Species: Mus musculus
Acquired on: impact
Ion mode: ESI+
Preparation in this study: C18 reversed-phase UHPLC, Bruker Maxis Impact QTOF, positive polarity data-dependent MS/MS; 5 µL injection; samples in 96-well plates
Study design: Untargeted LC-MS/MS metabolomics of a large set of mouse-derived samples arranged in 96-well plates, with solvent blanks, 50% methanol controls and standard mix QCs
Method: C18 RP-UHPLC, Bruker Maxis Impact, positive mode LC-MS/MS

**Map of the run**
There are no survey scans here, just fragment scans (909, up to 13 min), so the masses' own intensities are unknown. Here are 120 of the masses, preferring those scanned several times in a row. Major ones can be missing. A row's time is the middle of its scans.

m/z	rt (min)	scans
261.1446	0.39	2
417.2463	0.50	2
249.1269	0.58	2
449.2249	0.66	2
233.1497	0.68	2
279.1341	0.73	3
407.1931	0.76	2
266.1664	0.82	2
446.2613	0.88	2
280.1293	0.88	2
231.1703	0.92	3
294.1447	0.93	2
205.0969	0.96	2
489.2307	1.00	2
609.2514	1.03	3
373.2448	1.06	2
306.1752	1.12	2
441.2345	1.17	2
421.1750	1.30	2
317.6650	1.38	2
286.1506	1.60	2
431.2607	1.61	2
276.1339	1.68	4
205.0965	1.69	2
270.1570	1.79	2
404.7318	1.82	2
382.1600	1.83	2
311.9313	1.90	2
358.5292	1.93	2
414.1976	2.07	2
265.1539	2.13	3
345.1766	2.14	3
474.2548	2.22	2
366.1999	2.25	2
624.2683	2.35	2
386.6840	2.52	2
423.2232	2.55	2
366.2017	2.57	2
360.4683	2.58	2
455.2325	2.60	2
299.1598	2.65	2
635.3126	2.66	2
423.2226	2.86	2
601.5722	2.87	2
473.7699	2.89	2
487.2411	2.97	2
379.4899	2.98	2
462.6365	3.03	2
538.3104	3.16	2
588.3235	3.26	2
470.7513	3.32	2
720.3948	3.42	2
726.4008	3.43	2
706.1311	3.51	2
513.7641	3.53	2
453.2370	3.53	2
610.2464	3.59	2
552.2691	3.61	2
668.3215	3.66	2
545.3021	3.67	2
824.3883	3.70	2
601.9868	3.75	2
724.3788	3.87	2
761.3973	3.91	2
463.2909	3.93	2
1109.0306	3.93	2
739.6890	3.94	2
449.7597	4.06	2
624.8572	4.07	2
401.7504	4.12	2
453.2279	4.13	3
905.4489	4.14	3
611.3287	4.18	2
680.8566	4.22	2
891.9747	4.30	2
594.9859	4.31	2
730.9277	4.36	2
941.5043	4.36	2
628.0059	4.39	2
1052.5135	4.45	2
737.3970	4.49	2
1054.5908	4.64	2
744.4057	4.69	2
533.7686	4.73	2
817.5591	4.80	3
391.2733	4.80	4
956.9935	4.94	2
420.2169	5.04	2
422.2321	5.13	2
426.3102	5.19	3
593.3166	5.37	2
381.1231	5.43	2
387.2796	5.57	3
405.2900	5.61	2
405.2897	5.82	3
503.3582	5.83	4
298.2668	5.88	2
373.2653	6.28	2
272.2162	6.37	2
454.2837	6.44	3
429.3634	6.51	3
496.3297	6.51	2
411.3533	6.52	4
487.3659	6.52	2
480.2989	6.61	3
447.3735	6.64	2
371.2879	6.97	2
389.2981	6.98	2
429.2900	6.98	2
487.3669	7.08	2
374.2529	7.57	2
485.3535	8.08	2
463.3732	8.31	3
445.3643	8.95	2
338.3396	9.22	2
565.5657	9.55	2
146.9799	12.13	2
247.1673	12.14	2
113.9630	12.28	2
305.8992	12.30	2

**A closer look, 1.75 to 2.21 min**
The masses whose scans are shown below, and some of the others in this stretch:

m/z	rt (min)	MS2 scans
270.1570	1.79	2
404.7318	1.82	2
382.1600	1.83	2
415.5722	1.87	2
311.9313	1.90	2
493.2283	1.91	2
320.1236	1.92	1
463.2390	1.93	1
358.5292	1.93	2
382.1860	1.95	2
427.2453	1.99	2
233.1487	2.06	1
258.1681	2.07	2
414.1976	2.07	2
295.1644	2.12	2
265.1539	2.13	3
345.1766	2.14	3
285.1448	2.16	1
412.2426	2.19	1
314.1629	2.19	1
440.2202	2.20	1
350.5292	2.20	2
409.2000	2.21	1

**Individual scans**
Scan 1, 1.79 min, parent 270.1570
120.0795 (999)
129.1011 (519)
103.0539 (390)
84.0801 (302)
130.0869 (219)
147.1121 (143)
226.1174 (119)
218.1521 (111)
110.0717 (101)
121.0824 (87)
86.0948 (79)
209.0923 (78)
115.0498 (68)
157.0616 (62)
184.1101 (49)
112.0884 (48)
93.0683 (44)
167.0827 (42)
By mass alone: 103.0539 C8H7+, 86.0948 C5H12N+, 84.0801 C5H10N+. Possible markers: 84.0801 (lysine or pipecolate immonium).

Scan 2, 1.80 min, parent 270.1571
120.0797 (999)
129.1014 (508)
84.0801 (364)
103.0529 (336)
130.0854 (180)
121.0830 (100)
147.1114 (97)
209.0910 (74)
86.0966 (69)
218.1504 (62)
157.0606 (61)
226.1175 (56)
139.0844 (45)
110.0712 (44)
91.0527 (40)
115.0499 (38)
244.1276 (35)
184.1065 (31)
Ranked ion formulas (unconfirmed): C11H20N5O3+ 0.12. By mass alone: 147.1114 C6H15N2O2+, 86.0966 C5H12N+, 84.0801 C5H10N+. Possible markers: 84.0801 (lysine or pipecolate immonium).

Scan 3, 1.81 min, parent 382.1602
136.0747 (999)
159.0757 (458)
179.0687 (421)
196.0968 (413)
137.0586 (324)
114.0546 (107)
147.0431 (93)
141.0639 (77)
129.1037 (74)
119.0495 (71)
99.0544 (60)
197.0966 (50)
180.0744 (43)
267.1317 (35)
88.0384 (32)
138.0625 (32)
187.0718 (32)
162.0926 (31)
Likely formula C17H23N3O7 ([M+H]+, ion C17H24N3O7+). Class: Polypeptides.
Assigned peaks:
  196.0968: C10H14NO3+
  179.0687: C10H11O3+
  159.0757: C6H11N2O3+
  147.0431: C9H7O2+
  141.0639: C6H9N2O2+
  137.0586: C8H9O2+
  136.0747: C8H10NO+
  119.0495: C8H7O+
  114.0546: C5H8NO2+
  99.0544: C4H7N2O+
Candidates for C17H23N3O7 [M+H]+, with the chance of each:
  COC(=O)C(Cc1ccc(O)cc1)NC(=O)C(C)NC(=O)C(N)CC(=O)O (in silico) (0.22)
  something else (0.78)

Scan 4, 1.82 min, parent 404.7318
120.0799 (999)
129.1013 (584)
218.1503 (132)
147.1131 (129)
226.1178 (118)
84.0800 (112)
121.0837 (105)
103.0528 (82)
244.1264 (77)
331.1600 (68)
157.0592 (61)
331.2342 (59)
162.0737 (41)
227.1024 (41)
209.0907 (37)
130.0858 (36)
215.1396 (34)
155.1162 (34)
By mass alone: 84.0800 C5H10N+.

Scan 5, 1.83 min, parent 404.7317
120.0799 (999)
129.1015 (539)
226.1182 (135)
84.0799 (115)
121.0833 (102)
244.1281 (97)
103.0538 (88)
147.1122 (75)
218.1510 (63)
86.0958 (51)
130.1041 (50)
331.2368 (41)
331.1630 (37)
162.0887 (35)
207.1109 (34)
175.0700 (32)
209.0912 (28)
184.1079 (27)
By mass alone: 103.0538 C8H7+, 86.0958 C5H12N+, 84.0799 C5H10N+.

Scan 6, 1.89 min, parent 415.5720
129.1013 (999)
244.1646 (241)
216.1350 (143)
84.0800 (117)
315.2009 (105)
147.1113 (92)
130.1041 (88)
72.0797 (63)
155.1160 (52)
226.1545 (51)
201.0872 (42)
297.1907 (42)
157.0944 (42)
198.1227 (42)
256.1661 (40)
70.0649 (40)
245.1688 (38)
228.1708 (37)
By mass alone: 147.1113 C6H15N2O2+, 84.0800 C5H10N+, 72.0797 C4H10N+.

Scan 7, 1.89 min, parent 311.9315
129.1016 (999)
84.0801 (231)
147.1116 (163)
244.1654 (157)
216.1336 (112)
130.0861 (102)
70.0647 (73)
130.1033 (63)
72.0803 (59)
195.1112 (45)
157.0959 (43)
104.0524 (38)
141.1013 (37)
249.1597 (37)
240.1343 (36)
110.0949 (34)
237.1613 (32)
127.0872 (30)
By mass alone: 84.0801 C5H10N+, 72.0803 C4H10N+, 70.0647 C4H8N+. Possible markers: 84.0801 (lysine or pipecolate immonium).

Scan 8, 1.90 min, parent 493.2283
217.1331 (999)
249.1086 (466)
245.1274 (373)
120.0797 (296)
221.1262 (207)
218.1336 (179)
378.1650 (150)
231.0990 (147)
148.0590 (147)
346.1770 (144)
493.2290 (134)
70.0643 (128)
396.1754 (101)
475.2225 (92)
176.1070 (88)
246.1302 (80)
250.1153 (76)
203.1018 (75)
Likely formula C23H32N4O8 ([M+H]+, ion C23H33N4O8+). Class: Polypeptides.
Assigned peaks:
  493.2290: C23H33N4O8+ (precursor)
  396.1754: C18H26N3O7+ loss of C5H7NO
  378.1650: C18H24N3O6+
  249.1086: C12H15N3O3+•
  245.1274: C14H17N2O2+
  221.1262: C12H17N2O2+
  217.1331: C13H17N2O+
  203.1018: C8H15N2O4+
  176.1070: C11H14NO+
  148.0590: C5H10NO4+
  70.0643: C4H8N+
Candidates for C23H32N4O8 [M+H]+, with the chance of each:
  CC(O)C(NC(=O)C(Cc1ccccc1)NC(=O)C1CCCN1)C(=O)NC(CCC(=O)O)C(=O)O (in silico) (0.20)
  something else (0.80)

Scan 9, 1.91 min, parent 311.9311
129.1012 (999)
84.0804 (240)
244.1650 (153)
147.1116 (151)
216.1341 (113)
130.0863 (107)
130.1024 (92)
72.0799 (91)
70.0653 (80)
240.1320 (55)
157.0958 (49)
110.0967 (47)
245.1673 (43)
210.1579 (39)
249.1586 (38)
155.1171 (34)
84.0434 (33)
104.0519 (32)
By mass alone: 84.0804 C5H10N+, 72.0799 C4H10N+, 70.0653 C4H8N+. Possible markers: 84.0804 (lysine or pipecolate immonium).

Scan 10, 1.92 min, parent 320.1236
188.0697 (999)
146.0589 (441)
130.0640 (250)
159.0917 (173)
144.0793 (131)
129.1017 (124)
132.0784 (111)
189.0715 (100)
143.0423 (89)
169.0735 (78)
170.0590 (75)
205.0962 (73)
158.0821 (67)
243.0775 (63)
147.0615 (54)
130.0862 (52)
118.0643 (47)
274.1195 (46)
[M+H]+ of C15H17N3O5; a weak lead is aspartyltryptophan, NC(CC(=O)O)C(=O)NC(Cc1c[nH]c2ccccc12)C(=O)O or something close to it.
Assigned peaks:
  205.0962: C11H13N2O2+
  188.0697: C11H10NO2+
  170.0590: C11H8NO+
  159.0917: C10H11N2+
  146.0589: C9H8NO+
  144.0793: C10H10N+
  130.0862: C6H12NO2+
  130.0640: C9H8N+
  118.0643: C8H8N+

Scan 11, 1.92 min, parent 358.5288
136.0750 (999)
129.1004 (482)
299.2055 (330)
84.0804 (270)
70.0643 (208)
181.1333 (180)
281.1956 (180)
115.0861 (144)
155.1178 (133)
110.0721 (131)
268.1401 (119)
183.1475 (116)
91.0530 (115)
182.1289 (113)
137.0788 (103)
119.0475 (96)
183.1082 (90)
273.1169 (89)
By mass alone: 155.1178 C8H15N2O+, 115.0861 C5H11N2O+, 84.0804 C5H10N+, 70.0643 C4H8N+. Possible markers: 84.0804 (lysine or pipecolate immonium), 70.0643 (proline immonium).

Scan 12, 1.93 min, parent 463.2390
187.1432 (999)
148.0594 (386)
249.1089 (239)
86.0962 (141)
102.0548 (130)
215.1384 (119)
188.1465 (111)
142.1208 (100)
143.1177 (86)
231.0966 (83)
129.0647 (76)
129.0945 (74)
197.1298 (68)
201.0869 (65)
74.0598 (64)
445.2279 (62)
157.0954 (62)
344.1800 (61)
By mass alone: 143.1177 C7H15N2O+, 129.0647 C5H9N2O2+, 102.0548 C4H8NO2+, 86.0962 C5H12N+, 74.0598 C3H8NO+.

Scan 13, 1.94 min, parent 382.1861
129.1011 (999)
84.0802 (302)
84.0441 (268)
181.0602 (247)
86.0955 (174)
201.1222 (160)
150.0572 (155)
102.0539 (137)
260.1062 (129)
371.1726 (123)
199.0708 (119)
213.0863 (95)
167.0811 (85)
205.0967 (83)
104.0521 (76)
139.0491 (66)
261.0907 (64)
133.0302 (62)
By mass alone: 139.0491 C6H7N2O2+, 102.0539 C4H8NO2+, 86.0955 C5H12N+, 84.0802 C5H10N+, 84.0441 C4H6NO+. Possible markers: 86.0955 (leucine or isoleucine immonium), 84.0802 (lysine or pipecolate immonium), 84.0441 (glutamate or glutamine fragment).

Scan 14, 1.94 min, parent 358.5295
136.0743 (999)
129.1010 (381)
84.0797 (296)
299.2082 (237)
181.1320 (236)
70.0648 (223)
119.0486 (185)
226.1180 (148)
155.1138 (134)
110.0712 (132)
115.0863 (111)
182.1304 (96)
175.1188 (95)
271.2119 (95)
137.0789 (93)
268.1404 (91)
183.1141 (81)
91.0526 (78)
By mass alone: 115.0863 C5H11N2O+, 84.0797 C5H10N+, 70.0648 C4H8N+. Possible markers: 84.0797 (lysine or pipecolate immonium), 70.0648 (proline immonium).

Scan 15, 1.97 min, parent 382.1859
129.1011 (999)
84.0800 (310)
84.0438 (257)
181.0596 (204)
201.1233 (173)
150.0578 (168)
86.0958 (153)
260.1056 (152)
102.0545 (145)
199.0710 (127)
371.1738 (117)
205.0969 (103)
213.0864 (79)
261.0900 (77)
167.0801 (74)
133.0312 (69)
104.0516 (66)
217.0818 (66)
By mass alone: 102.0545 C4H8NO2+, 86.0958 C5H12N+, 84.0800 C5H10N+, 84.0438 C4H6NO+. Possible markers: 86.0958 (leucine or isoleucine immonium), 84.0800 (lysine or pipecolate immonium), 84.0438 (glutamate or glutamine fragment).

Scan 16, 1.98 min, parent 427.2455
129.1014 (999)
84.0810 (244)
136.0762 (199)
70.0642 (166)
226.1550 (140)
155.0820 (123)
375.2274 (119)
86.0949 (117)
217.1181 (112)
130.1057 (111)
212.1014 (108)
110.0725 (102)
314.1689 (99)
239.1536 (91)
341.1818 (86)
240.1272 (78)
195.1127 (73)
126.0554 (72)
By mass alone: 86.0949 C5H12N+, 84.0810 C5H10N+, 70.0642 C4H8N+. Possible markers: 84.0810 (lysine or pipecolate immonium), 70.0642 (proline immonium).

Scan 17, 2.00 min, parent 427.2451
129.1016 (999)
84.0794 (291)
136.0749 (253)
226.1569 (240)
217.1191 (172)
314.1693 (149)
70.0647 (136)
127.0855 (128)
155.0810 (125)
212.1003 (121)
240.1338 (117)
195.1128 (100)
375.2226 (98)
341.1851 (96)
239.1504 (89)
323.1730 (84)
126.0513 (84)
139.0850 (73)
By mass alone: 84.0794 C5H10N+, 70.0647 C4H8N+. Possible markers: 84.0794 (lysine or pipecolate immonium).

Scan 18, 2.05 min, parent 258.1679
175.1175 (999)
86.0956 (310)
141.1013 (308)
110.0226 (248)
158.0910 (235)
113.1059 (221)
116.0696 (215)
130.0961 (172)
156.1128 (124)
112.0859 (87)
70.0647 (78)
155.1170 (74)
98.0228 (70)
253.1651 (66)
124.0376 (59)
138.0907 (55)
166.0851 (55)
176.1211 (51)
Best ion formula, uncertain: C13H24NO4+. This spectrum alone may not be enough to confirm it. Some main peaks are unassigned, so the spectrum may be mixed.

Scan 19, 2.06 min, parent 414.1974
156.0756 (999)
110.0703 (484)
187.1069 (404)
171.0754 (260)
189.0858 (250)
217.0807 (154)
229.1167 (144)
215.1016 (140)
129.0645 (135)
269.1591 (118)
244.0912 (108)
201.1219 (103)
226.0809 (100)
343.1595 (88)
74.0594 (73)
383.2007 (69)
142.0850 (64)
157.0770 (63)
Ranked ion formulas (unconfirmed): C17H28N5O7+ 0.08. By mass alone: 129.0645 C5H9N2O2+, 74.0594 C3H8NO+.

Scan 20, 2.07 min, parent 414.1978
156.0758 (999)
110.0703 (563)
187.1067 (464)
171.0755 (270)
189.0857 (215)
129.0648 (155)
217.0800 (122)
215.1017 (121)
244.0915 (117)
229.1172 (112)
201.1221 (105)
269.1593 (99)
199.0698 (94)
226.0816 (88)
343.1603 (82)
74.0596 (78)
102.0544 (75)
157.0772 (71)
By mass alone: 129.0648 C5H9N2O2+, 102.0544 C4H8NO2+, 74.0596 C3H8NO+.

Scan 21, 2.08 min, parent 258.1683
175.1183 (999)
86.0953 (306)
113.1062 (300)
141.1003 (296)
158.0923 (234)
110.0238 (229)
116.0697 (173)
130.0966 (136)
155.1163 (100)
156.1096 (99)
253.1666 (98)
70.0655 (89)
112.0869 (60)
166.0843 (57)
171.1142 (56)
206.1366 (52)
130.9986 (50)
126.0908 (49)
Best ion formula, uncertain: C13H24NO4+. This spectrum alone may not be enough to confirm it.
Assigned peaks:
  206.1366: C9H20NO4+ loss of C4H4
  126.0908: C7H12NO+
  116.0697: C5H10NO2+
  110.0238: C5H4NO2+
  86.0953: C5H12N+
  70.0655: C4H8N+
Candidates for C13H23NO4 [M+H]+, with the chance of each:
  4-oxo-4-(2,2,6,6-tetramethylpiperidin-4-yl)oxybutanoic acid, CC1(C)CC(OC(=O)CCC(=O)O)CC(C)(C)N1 (0.26)
  something else (0.74)

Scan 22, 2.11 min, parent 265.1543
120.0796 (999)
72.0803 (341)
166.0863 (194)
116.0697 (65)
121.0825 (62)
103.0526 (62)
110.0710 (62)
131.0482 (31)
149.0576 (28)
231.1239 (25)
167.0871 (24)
Likely formula C14H20N2O3 ([M+H]+, ion C14H21N2O3+).
Assigned peaks:
  166.0863: C9H12NO2+ loss of C5H9NO
  116.0697: C5H10NO2+
  103.0526: C8H7+
  72.0803: C4H10N+
Candidates for C14H20N2O3 [M+H]+, with the chance of each:
  Valylphenylalanine, CC(C)C(N)C(=O)NC(Cc1ccccc1)C(=O)O (0.10)
  something else (0.90)

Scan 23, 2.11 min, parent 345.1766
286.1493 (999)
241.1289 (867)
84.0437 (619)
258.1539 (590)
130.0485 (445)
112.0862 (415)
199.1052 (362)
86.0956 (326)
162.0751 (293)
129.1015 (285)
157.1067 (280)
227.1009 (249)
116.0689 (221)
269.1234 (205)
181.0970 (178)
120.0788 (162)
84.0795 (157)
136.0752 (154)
Best ion formula, uncertain: C14H25N4O6+. This spectrum alone may not be enough to confirm it.
Assigned peaks:
  286.1493: C13H22N2O5+•
  269.1234: C11H17N4O4+ loss of C3H8O2
  241.1289: C10H17N4O3+
  227.1009: C10H15N2O4+
  199.1052: C9H15N2O3+
  181.0970: C9H13N2O2+
  162.0751: C6H12NO4+
  157.1067: C6H13N4O+
  136.0752: C8H10NO+
  130.0485: C5H8NO3+
  112.0862: C5H10N3+
  86.0956: C5H12N+
  84.0795: C5H10N+
  84.0437: C4H6NO+

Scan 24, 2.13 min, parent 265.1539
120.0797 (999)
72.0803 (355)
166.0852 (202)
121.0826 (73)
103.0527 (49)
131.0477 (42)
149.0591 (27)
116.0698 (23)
The ion is C14H21N2O3+. Class: Carboxylic acids and derivatives.
Assigned peaks:
  166.0852: C9H12NO2+ loss of C5H9NO
  131.0477: C9H7O+
  103.0527: C8H7+
  72.0803: C4H10N+

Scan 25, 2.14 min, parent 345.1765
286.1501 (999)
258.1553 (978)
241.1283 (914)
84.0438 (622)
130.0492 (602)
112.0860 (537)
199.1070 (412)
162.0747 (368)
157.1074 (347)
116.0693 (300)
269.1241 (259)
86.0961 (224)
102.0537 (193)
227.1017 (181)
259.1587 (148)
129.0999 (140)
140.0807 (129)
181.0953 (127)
By mass alone: 130.0492 C5H8NO3+, 116.0693 C5H10NO2+, 102.0537 C4H8NO2+, 86.0961 C5H12N+, 84.0438 C4H6NO+. Possible markers: 86.0961 (leucine or isoleucine immonium), 84.0438 (glutamate or glutamine fragment).

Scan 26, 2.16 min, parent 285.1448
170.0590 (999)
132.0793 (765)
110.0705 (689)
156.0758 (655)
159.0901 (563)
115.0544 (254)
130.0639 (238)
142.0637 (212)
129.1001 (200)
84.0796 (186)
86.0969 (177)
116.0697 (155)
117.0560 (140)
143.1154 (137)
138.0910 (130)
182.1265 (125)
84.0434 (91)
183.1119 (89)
By mass alone: 138.0910 C8H12NO+, 116.0697 C5H10NO2+, 115.0544 C9H7+, 86.0969 C5H12N+, 84.0796 C5H10N+, 84.0434 C4H6NO+. Possible markers: 86.0969 (leucine or isoleucine immonium), 84.0796 (lysine or pipecolate immonium).

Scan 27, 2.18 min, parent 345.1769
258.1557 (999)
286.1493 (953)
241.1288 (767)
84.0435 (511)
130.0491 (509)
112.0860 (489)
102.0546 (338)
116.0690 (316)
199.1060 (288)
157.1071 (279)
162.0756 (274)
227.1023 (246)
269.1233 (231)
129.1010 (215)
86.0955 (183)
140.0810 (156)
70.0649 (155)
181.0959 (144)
Best ion formula, uncertain: C14H25N4O6+. This spectrum alone may not be enough to confirm it.
Assigned peaks:
  286.1493: C13H22N2O5+•
  269.1233: C11H17N4O4+ loss of C3H8O2
  241.1288: C10H17N4O3+
  227.1023: C10H15N2O4+
  199.1060: C9H15N2O3+
  181.0959: C9H13N2O2+
  162.0756: C6H12NO4+
  157.1071: C6H13N4O+
  140.0810: C6H10N3O+
  130.0491: C5H8NO3+
  116.0690: C5H10NO2+
  112.0860: C5H10N3+
  102.0546: C4H8NO2+
  86.0955: C5H12N+
  84.0435: C4H6NO+
  70.0649: C4H8N+

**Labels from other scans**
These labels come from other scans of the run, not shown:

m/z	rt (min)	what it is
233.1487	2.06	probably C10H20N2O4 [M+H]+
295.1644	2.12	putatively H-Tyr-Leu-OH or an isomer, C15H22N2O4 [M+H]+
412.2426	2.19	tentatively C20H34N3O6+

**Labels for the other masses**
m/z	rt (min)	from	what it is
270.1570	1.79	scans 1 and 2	no label
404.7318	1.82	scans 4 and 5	no label
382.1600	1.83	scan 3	probably C17H23N3O7 [M+H]+
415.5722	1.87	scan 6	no label
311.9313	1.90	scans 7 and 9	no label
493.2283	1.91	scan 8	probably C23H32N4O8 [M+H]+
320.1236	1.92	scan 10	tentatively aspartyltryptophan or an isomer, C15H17N3O5 [M+H]+
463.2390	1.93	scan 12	no label
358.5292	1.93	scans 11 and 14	no label
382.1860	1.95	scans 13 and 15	no label
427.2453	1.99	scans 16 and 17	no label
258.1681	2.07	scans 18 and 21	tentatively C13H24NO4+ (the spectrum may be mixed)
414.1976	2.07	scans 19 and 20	no label
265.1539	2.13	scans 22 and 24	probably C14H20N2O3 [M+H]+
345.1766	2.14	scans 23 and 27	tentatively C14H25N4O6+
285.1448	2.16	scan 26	no label
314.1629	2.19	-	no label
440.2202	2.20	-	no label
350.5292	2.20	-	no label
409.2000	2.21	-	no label